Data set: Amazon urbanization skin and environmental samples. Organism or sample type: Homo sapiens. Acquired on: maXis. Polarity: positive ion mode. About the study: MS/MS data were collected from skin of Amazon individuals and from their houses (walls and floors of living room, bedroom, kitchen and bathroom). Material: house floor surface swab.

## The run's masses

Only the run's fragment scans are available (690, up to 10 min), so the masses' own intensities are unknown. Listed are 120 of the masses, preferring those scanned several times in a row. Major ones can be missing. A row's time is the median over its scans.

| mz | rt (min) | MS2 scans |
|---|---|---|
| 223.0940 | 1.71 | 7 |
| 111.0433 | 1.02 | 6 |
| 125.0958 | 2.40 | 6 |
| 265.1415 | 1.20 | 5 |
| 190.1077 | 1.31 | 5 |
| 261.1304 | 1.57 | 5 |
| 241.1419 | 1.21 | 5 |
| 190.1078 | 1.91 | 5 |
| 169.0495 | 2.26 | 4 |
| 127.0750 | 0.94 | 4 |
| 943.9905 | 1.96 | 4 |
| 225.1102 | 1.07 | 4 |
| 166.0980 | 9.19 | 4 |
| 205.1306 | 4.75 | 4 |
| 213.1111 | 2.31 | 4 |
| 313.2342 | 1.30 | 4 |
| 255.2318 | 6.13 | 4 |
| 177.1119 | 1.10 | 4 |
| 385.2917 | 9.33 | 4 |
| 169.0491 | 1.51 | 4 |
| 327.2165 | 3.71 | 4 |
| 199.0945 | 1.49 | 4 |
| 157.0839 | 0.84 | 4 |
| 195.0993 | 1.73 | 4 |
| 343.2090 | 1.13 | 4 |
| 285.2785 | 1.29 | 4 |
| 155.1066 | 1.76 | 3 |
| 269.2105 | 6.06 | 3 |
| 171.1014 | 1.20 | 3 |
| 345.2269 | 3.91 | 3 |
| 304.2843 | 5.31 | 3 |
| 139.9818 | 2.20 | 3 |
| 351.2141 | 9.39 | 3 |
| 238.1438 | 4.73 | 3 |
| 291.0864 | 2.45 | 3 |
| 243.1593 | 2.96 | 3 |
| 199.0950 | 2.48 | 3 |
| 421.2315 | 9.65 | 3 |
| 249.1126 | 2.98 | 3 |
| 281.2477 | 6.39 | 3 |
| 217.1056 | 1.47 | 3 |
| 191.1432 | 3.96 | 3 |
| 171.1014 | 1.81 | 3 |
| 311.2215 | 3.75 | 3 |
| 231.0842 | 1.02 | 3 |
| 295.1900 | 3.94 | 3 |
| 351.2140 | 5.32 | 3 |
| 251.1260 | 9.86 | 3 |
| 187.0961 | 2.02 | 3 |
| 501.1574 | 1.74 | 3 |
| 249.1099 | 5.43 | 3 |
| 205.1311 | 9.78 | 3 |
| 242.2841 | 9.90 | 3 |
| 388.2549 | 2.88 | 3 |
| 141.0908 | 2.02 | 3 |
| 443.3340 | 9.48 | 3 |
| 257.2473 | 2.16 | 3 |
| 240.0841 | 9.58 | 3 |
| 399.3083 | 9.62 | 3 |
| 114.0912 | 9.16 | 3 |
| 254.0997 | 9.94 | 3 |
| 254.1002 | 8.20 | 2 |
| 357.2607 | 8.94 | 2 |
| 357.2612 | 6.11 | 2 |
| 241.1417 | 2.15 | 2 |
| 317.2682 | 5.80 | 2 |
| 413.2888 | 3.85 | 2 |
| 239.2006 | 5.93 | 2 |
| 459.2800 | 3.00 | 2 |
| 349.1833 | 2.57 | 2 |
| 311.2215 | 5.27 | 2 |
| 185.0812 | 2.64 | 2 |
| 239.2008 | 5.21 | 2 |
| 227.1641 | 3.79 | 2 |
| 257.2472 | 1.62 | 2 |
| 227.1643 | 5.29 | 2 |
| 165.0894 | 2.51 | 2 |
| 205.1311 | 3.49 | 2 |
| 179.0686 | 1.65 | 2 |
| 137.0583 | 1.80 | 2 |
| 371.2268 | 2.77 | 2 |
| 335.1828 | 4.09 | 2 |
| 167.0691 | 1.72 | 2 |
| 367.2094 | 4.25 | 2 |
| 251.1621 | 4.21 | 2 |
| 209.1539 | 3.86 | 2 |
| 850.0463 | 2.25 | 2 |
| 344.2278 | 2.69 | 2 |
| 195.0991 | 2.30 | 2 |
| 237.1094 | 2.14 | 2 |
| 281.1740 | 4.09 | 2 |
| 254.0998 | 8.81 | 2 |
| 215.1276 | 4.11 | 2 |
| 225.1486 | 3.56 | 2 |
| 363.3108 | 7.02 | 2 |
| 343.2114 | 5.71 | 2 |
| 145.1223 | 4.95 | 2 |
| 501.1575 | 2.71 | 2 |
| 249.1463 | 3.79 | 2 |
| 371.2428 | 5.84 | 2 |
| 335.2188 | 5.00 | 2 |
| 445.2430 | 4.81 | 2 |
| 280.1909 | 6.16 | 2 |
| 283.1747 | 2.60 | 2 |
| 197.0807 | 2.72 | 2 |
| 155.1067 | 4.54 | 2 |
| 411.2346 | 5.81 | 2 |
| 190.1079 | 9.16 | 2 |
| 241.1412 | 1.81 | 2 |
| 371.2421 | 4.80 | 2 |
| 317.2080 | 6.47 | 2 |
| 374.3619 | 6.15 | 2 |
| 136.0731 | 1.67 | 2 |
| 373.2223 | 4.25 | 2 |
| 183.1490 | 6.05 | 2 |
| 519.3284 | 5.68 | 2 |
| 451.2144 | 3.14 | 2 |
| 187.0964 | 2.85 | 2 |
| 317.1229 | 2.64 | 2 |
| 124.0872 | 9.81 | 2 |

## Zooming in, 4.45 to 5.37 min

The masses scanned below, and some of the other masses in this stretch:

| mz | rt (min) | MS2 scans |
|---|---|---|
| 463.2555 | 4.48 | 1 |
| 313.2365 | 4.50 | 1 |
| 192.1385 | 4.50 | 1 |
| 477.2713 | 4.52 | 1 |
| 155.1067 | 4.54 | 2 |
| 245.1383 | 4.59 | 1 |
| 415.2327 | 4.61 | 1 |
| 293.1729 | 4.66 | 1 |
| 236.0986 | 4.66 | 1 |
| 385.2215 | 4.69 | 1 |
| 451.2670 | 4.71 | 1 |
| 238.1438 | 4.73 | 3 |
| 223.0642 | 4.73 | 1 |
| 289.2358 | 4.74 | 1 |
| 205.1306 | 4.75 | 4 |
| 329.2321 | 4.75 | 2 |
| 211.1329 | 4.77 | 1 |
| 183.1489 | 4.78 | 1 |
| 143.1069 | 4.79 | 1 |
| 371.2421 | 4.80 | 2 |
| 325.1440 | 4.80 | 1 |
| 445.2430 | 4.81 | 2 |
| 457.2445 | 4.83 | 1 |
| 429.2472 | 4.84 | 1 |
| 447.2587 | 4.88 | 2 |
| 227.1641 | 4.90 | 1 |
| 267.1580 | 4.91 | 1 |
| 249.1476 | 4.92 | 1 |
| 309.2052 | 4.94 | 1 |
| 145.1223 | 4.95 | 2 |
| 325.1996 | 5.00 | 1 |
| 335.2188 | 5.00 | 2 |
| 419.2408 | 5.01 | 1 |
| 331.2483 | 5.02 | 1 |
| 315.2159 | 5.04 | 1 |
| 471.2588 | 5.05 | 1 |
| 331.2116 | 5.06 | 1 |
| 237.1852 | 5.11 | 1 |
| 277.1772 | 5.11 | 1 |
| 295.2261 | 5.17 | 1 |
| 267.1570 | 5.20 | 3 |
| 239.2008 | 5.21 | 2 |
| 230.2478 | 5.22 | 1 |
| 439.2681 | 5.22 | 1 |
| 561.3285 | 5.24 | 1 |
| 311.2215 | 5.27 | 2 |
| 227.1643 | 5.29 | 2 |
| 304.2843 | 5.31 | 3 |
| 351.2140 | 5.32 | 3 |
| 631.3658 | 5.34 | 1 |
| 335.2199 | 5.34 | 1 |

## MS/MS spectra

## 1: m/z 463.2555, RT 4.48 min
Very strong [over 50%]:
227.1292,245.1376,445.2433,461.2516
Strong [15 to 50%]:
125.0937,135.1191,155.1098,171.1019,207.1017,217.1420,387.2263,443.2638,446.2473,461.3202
Losses from the precursor: H2O to 445.2433.

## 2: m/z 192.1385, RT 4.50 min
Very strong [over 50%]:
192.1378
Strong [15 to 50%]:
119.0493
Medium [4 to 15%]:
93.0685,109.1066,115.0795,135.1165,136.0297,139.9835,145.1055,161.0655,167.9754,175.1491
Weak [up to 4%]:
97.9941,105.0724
Likely formula C12H17NO ([M+H]+, ion C12H18NO+).

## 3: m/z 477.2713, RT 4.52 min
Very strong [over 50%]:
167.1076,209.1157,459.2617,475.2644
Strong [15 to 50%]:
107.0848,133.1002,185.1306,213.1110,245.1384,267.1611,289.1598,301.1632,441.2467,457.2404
Losses from the precursor: H2O to 459.2617.

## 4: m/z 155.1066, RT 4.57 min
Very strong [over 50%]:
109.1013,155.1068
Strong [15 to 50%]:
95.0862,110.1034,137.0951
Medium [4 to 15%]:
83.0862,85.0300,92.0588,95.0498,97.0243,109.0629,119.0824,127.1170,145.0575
Likely formula C9H14O2 ([M+H]+, ion C9H15O2+). Confidence 0.89. Likely class: Lactones. A better scan would help confirm this.
Ranked candidates for C9H14O2 [M+H]+: 5-pent-1-enyloxolan-2-one, CCCC=CC1CCC(=O)O1: 0.14; 5-(3-methylbut-1-enyl)oxolan-2-one, CC(C)C=CC1CCC(=O)O1: 0.03; not listed: 0.83
Fragment ions: 83.0862: C6H11+ loss of C3H4O2; 95.0498: C6H7O+ loss of C3H8O; 95.0862: C7H11+ loss of C2H4O2; 109.1013: C8H13+ loss of CH2O2; 137.0951: C9H13O+ loss of H2O; 155.1068: precursor

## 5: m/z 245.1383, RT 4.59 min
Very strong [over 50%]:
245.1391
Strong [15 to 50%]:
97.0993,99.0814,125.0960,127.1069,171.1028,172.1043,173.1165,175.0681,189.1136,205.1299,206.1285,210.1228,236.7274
Tentative composition C12H21O5+. The call may need more than this one scan. Some main peaks are unassigned, so the spectrum may be mixed.

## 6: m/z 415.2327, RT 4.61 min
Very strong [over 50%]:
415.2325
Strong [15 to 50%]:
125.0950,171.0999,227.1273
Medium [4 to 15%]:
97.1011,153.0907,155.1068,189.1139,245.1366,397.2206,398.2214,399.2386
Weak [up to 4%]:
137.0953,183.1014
Losses from the precursor: H2O to 397.2206. Fragments with one fitting formula: 97.1011 C7H13+.

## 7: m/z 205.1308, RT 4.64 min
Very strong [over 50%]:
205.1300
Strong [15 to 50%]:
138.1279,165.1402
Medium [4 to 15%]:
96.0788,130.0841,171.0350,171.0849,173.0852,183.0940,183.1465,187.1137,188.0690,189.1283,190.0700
Tentative composition C10H18N2NaO+. Another ion of the same compound would help confirm this.

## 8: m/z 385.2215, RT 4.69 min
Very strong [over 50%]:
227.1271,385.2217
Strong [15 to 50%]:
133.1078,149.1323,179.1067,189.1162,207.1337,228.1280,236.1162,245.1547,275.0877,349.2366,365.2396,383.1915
Fragments with one fitting formula: 149.1323 C11H17+.

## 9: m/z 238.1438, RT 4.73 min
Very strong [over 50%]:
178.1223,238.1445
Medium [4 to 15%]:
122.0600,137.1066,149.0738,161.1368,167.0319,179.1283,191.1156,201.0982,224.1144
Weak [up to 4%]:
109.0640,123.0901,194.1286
Likely formula C13H19NO3 ([M+H]+, ion C13H20NO3+). Confidence 0.78.
Fragment ions: 109.0640: C7H9O+ loss of C6H11NO2; 122.0600: C7H8NO+ loss of C6H12O2; 178.1223: C11H16NO+ loss of C2H4O2; 238.1445: precursor

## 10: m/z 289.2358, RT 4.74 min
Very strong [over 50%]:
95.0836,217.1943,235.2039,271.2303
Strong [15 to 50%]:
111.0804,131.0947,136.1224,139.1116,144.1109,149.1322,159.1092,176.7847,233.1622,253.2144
Losses from the precursor: 2 H2O to 253.2144, 3 H2O to 235.2039.

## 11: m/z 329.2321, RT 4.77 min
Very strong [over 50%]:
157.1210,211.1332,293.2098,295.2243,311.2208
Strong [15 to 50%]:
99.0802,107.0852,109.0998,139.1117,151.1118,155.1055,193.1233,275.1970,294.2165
Likely formula C18H32O5 ([M+H]+, ion C18H33O5+). Confidence 0.81.
Fragment ions: 99.0802: C6H11O+; 107.0852: C8H11+; 139.1117: C9H15O+ loss of C9H18O4; 151.1118: C10H15O+ loss of C8H18O4; 155.1055: C9H15O2+ loss of C9H18O3; 211.1332: C12H19O3+ loss of C6H14O2; 293.2098: C18H29O3+ loss of 2 H2O; 311.2208: C18H31O4+ loss of H2O

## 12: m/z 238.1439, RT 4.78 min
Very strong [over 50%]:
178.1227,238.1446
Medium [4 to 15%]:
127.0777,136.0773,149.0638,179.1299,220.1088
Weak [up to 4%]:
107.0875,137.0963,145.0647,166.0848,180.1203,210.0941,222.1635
Likely formula C13H19NO3 ([M+H]+, ion C13H20NO3+). Confidence 0.75.
Fragment ions: 137.0963: C9H13O+ loss of C4H7NO2; 145.0647: C10H9O+; 178.1227: C11H16NO+ loss of C2H4O2; 179.1299: C11H17NO+•; 238.1446: precursor

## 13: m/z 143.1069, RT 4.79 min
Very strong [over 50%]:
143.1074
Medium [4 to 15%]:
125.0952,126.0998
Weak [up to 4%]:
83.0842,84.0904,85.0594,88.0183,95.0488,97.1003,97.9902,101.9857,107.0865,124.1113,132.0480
Composition C8H15O2+; not identified further. A better scan would help confirm this.

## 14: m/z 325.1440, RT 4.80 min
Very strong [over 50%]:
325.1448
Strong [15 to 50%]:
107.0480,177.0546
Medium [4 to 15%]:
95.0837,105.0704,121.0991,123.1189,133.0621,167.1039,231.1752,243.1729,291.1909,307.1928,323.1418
Tentative composition C20H21O4+.

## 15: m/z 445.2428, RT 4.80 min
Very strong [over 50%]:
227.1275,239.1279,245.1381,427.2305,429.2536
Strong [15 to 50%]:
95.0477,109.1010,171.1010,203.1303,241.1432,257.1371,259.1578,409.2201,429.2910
Losses from the precursor: H2O to 427.2305, 2 H2O to 409.2201. Fragments with one fitting formula: 109.1010 C8H13+.

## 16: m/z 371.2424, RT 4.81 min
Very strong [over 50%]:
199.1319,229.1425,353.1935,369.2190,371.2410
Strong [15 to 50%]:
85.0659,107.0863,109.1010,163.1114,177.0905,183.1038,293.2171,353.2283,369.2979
Tentative composition C20H35O6+. Some main peaks are unassigned, so the spectrum may be mixed.

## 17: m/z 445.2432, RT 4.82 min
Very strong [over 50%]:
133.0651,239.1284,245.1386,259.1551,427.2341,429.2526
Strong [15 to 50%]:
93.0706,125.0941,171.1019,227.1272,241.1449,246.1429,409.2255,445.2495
Losses from the precursor: H2O to 427.2341. Fragments with one fitting formula: 93.0706 C7H9+. Formula candidates: C23H33N4O5+ 0.24.

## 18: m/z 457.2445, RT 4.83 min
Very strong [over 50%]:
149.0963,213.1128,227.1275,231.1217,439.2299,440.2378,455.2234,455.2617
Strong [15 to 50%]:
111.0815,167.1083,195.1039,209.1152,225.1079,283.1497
Fragments with one fitting formula: 111.0815 C7H11O+.

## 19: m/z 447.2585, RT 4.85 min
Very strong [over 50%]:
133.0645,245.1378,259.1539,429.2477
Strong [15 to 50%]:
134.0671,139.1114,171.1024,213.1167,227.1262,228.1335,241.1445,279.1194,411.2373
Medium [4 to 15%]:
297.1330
Losses from the precursor: H2O to 429.2477, 2 H2O to 411.2373.

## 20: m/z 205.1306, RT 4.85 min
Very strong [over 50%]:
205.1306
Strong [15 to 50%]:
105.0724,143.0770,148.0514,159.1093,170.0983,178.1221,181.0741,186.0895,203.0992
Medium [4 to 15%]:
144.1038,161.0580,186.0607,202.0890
Tentative composition C10H18N2NaO+. Another ion of the same compound would help confirm this. Some main peaks are unassigned, so the spectrum may be mixed.

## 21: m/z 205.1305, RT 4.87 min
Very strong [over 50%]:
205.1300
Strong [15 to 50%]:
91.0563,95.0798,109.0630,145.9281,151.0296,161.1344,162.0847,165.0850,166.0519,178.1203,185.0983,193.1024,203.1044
Tentative composition C10H18N2NaO+. Another ion of the same compound would help confirm this. Some main peaks are unassigned, so the spectrum may be mixed.

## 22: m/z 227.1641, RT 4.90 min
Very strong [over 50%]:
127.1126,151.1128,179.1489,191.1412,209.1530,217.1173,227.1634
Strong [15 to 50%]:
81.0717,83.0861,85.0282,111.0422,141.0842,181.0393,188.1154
Composition C13H23O3+; not identified further. Some main peaks are unassigned, so the spectrum may be mixed.

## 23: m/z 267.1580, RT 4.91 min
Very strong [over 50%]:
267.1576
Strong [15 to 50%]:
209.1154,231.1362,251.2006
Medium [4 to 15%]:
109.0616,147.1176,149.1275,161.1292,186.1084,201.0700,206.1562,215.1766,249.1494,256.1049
Tentative composition C15H23O4+.

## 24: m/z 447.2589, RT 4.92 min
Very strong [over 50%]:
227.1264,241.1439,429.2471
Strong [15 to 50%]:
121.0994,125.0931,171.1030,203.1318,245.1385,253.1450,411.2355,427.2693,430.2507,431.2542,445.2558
Losses from the precursor: H2O to 429.2471, 2 H2O to 411.2355.

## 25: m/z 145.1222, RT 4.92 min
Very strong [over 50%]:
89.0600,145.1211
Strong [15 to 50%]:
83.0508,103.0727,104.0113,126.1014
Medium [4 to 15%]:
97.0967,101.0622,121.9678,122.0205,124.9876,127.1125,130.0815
Composition C8H17O2+; not identified further. A better scan would help confirm this.

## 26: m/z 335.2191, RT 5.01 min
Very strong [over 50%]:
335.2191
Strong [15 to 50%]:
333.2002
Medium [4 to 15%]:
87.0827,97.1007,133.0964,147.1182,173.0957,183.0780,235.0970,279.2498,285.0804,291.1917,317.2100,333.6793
Tentative composition C18H32NaO4+. Another ion of the same compound would help confirm this.

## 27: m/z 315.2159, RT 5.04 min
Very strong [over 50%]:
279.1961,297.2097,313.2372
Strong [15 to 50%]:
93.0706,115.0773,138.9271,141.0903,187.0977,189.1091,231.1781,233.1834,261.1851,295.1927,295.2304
Tentative composition C17H31O5+. Some main peaks are unassigned, so the spectrum may be mixed.

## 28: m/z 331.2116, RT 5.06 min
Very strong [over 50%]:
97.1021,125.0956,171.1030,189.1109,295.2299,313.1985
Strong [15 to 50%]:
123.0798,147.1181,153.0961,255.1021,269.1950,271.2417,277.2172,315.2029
Tentative composition C17H31O6+.

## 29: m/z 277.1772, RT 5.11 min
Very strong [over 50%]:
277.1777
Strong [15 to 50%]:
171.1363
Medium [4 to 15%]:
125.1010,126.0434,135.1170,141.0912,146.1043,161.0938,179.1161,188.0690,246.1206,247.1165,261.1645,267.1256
Tentative composition C15H26NaO3+.

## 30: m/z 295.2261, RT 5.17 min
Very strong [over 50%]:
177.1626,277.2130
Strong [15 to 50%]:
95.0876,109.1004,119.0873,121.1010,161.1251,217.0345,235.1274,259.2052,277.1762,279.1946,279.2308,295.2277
Composition C18H31O3+; not identified further.

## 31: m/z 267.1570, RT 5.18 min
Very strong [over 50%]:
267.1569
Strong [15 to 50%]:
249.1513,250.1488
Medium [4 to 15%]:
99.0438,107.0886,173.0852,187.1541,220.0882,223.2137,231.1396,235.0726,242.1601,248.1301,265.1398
Tentative composition C15H23O4+. The call may need more than this one scan. Some main peaks are unassigned, so the spectrum may be mixed.

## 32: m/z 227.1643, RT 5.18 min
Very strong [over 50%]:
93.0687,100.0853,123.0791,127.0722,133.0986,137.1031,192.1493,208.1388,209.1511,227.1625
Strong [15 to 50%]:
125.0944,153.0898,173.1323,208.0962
Composition C13H23O3+; not identified further. A better scan would help confirm this. Some main peaks are unassigned, so the spectrum may be mixed.

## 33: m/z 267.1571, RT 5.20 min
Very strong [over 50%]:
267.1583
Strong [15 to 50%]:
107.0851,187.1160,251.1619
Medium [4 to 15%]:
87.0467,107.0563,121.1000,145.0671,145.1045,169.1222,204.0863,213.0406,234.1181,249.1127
Tentative composition C15H23O4+. The call may need more than this one scan. Some main peaks are unassigned, so the spectrum may be mixed.

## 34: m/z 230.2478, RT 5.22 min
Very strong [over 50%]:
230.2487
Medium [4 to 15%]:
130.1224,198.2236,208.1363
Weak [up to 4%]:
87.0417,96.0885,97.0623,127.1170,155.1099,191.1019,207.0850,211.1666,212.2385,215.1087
Composition C14H32NO+; not identified further.

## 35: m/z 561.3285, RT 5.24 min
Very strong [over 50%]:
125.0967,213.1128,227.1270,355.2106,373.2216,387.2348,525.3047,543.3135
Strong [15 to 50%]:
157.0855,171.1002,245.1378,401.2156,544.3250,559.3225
Tentative composition C28H49O11+.
Fragment ions: 125.0967: C8H13O+; 157.0855: C8H13O3+; 213.1128: C11H17O4+; 227.1270: C12H19O4+; 245.1378: C12H21O5+; 355.2106: C19H31O6+; 373.2216: C19H33O7+ loss of C9H16O4; 401.2156: C20H33O8+ loss of C8H16O3; 525.3047: C28H45O9+ loss of 2 H2O; 543.3135: C28H47O10+ loss of H2O; 544.3250: C28H48O10+•

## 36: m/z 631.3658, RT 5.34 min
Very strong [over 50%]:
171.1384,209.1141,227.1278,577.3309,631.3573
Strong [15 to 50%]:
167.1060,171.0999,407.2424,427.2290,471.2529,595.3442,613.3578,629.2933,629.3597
Losses from the precursor: H2O to 613.3578, 2 H2O to 595.3442, 3 H2O to 577.3309.

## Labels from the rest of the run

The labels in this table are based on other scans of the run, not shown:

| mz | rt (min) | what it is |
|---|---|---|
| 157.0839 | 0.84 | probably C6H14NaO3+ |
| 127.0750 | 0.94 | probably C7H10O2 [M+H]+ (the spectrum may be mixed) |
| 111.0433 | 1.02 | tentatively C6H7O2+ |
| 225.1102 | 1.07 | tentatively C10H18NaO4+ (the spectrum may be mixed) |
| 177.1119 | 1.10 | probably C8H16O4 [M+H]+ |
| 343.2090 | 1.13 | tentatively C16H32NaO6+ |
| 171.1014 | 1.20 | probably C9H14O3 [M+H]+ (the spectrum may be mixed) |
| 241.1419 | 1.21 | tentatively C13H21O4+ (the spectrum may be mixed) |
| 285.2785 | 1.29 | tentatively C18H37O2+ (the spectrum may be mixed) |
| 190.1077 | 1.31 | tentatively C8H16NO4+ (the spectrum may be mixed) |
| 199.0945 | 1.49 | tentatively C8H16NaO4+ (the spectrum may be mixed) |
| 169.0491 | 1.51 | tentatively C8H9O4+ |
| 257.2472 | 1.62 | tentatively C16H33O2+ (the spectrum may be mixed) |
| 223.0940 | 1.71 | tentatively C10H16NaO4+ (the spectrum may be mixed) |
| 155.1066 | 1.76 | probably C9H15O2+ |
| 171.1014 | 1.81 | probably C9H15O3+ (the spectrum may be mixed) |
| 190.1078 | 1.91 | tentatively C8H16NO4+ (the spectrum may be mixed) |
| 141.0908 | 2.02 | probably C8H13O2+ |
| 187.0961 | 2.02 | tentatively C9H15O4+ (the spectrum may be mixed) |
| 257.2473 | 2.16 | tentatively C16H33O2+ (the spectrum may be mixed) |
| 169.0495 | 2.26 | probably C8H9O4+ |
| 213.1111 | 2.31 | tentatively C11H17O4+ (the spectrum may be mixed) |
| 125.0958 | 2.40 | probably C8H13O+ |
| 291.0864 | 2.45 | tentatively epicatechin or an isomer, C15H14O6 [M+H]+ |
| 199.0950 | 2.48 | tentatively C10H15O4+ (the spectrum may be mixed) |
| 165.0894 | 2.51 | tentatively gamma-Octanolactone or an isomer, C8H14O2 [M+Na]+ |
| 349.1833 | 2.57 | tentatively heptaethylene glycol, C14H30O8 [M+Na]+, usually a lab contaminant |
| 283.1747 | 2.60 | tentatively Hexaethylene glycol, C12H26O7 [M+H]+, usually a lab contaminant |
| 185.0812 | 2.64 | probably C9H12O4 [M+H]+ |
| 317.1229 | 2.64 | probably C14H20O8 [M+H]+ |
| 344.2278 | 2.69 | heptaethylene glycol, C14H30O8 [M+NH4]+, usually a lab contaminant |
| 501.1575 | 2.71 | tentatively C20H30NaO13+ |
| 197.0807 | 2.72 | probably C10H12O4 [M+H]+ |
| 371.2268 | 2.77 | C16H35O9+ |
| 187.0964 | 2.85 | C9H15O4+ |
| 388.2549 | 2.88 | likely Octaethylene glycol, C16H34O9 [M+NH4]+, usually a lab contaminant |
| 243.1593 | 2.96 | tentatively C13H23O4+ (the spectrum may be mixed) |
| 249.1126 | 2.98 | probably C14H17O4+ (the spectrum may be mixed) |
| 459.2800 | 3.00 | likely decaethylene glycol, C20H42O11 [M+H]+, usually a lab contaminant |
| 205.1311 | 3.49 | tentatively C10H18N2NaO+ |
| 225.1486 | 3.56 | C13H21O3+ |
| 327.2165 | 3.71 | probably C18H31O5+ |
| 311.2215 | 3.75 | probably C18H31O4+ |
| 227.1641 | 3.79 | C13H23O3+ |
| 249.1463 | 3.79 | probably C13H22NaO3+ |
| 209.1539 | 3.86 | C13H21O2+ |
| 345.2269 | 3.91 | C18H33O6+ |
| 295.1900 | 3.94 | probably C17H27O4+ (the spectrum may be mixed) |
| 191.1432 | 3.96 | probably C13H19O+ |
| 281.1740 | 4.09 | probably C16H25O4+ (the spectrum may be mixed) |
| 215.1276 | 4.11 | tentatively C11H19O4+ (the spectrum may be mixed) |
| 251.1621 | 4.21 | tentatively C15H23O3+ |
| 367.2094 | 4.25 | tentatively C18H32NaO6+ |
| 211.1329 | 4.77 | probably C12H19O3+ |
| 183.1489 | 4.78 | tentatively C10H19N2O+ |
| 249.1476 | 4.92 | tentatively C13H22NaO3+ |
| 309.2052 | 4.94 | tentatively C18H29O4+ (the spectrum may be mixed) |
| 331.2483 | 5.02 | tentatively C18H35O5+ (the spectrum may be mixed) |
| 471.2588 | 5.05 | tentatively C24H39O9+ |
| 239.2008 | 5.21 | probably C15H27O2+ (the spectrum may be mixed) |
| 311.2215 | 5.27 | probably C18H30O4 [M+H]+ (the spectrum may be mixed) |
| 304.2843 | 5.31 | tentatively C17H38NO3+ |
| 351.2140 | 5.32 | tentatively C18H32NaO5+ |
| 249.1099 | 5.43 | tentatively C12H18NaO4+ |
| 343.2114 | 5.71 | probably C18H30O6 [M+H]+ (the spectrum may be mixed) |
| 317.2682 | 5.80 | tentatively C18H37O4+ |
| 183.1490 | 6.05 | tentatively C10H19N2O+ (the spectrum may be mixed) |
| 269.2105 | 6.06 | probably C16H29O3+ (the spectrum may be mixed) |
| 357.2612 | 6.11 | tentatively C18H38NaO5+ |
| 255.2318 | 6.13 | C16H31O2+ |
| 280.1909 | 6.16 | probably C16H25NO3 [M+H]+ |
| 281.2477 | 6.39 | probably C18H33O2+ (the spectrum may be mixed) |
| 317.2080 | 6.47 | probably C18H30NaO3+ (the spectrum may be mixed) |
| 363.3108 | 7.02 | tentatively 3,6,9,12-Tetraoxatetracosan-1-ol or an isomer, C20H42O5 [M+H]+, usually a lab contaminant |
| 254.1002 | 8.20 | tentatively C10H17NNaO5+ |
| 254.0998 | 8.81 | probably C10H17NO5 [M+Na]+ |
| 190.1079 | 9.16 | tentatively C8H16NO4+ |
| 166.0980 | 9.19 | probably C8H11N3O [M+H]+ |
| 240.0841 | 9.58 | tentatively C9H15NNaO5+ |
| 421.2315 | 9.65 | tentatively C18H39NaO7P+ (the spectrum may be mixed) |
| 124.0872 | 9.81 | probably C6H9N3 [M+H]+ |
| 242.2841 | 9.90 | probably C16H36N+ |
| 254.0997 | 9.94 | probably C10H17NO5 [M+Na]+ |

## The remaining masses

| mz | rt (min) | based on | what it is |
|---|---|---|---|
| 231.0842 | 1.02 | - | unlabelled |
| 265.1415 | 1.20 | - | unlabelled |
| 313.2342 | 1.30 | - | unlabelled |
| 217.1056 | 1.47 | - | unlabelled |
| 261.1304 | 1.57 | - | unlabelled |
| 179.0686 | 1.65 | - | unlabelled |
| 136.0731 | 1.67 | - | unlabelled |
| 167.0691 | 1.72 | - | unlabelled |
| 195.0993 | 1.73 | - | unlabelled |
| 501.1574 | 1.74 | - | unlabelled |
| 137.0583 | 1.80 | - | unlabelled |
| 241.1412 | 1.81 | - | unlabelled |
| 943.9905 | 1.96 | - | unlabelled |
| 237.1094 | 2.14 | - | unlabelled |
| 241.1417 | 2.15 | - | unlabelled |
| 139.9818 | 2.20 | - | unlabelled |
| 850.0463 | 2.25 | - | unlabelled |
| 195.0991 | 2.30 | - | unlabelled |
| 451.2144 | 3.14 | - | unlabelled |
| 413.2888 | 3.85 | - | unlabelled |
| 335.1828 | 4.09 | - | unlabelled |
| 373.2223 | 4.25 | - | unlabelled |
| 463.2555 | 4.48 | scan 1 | unlabelled |
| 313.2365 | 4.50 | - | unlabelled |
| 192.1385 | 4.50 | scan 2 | probably C12H17NO [M+H]+ |
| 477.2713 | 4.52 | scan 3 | unlabelled |
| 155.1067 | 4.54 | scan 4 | probably C9H14O2 [M+H]+ |
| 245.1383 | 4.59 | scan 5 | tentatively C12H21O5+ (the spectrum may be mixed) |
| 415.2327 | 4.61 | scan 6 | unlabelled |
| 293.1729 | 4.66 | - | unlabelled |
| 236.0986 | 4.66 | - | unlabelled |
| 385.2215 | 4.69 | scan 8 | unlabelled |
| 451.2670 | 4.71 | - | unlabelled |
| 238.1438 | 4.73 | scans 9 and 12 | probably C13H19NO3 [M+H]+ |
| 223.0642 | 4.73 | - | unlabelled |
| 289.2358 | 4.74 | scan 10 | unlabelled |
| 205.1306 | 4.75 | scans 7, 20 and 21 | tentatively C10H18N2NaO+ |
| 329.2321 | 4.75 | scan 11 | probably C18H32O5 [M+H]+ |
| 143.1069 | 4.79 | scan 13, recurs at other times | probably C8H15O2+ (perhaps background, or a peak's tail) |
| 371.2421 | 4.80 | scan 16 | tentatively C20H35O6+ (the spectrum may be mixed) |
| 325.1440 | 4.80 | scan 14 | tentatively C20H21O4+ |
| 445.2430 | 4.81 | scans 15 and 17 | unlabelled |
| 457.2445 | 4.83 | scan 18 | unlabelled |
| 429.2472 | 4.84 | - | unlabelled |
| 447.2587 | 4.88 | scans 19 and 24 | unlabelled |
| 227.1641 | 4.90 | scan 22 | probably C13H23O3+ (the spectrum may be mixed) |
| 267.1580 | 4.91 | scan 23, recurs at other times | tentatively C15H23O4+ (perhaps background, or a peak's tail) |
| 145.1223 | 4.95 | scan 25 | probably C8H17O2+ |
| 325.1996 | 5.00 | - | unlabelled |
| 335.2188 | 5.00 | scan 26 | tentatively C18H32NaO4+ |
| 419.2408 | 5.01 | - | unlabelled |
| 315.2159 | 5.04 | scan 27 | tentatively C17H31O5+ (the spectrum may be mixed) |
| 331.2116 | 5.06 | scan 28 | tentatively C17H31O6+ |
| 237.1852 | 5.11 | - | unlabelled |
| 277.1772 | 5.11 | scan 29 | tentatively C15H26NaO3+ |
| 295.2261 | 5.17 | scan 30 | probably C18H31O3+ |
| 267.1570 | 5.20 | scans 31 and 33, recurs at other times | tentatively C15H23O4+ (the spectrum may be mixed) (perhaps background, or a peak's tail) |
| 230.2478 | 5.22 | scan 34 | probably C14H32NO+ |
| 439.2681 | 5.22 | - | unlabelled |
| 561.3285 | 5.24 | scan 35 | tentatively C28H49O11+ |
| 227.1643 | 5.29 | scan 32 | probably C13H23O3+ (the spectrum may be mixed) |
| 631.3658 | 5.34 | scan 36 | unlabelled |
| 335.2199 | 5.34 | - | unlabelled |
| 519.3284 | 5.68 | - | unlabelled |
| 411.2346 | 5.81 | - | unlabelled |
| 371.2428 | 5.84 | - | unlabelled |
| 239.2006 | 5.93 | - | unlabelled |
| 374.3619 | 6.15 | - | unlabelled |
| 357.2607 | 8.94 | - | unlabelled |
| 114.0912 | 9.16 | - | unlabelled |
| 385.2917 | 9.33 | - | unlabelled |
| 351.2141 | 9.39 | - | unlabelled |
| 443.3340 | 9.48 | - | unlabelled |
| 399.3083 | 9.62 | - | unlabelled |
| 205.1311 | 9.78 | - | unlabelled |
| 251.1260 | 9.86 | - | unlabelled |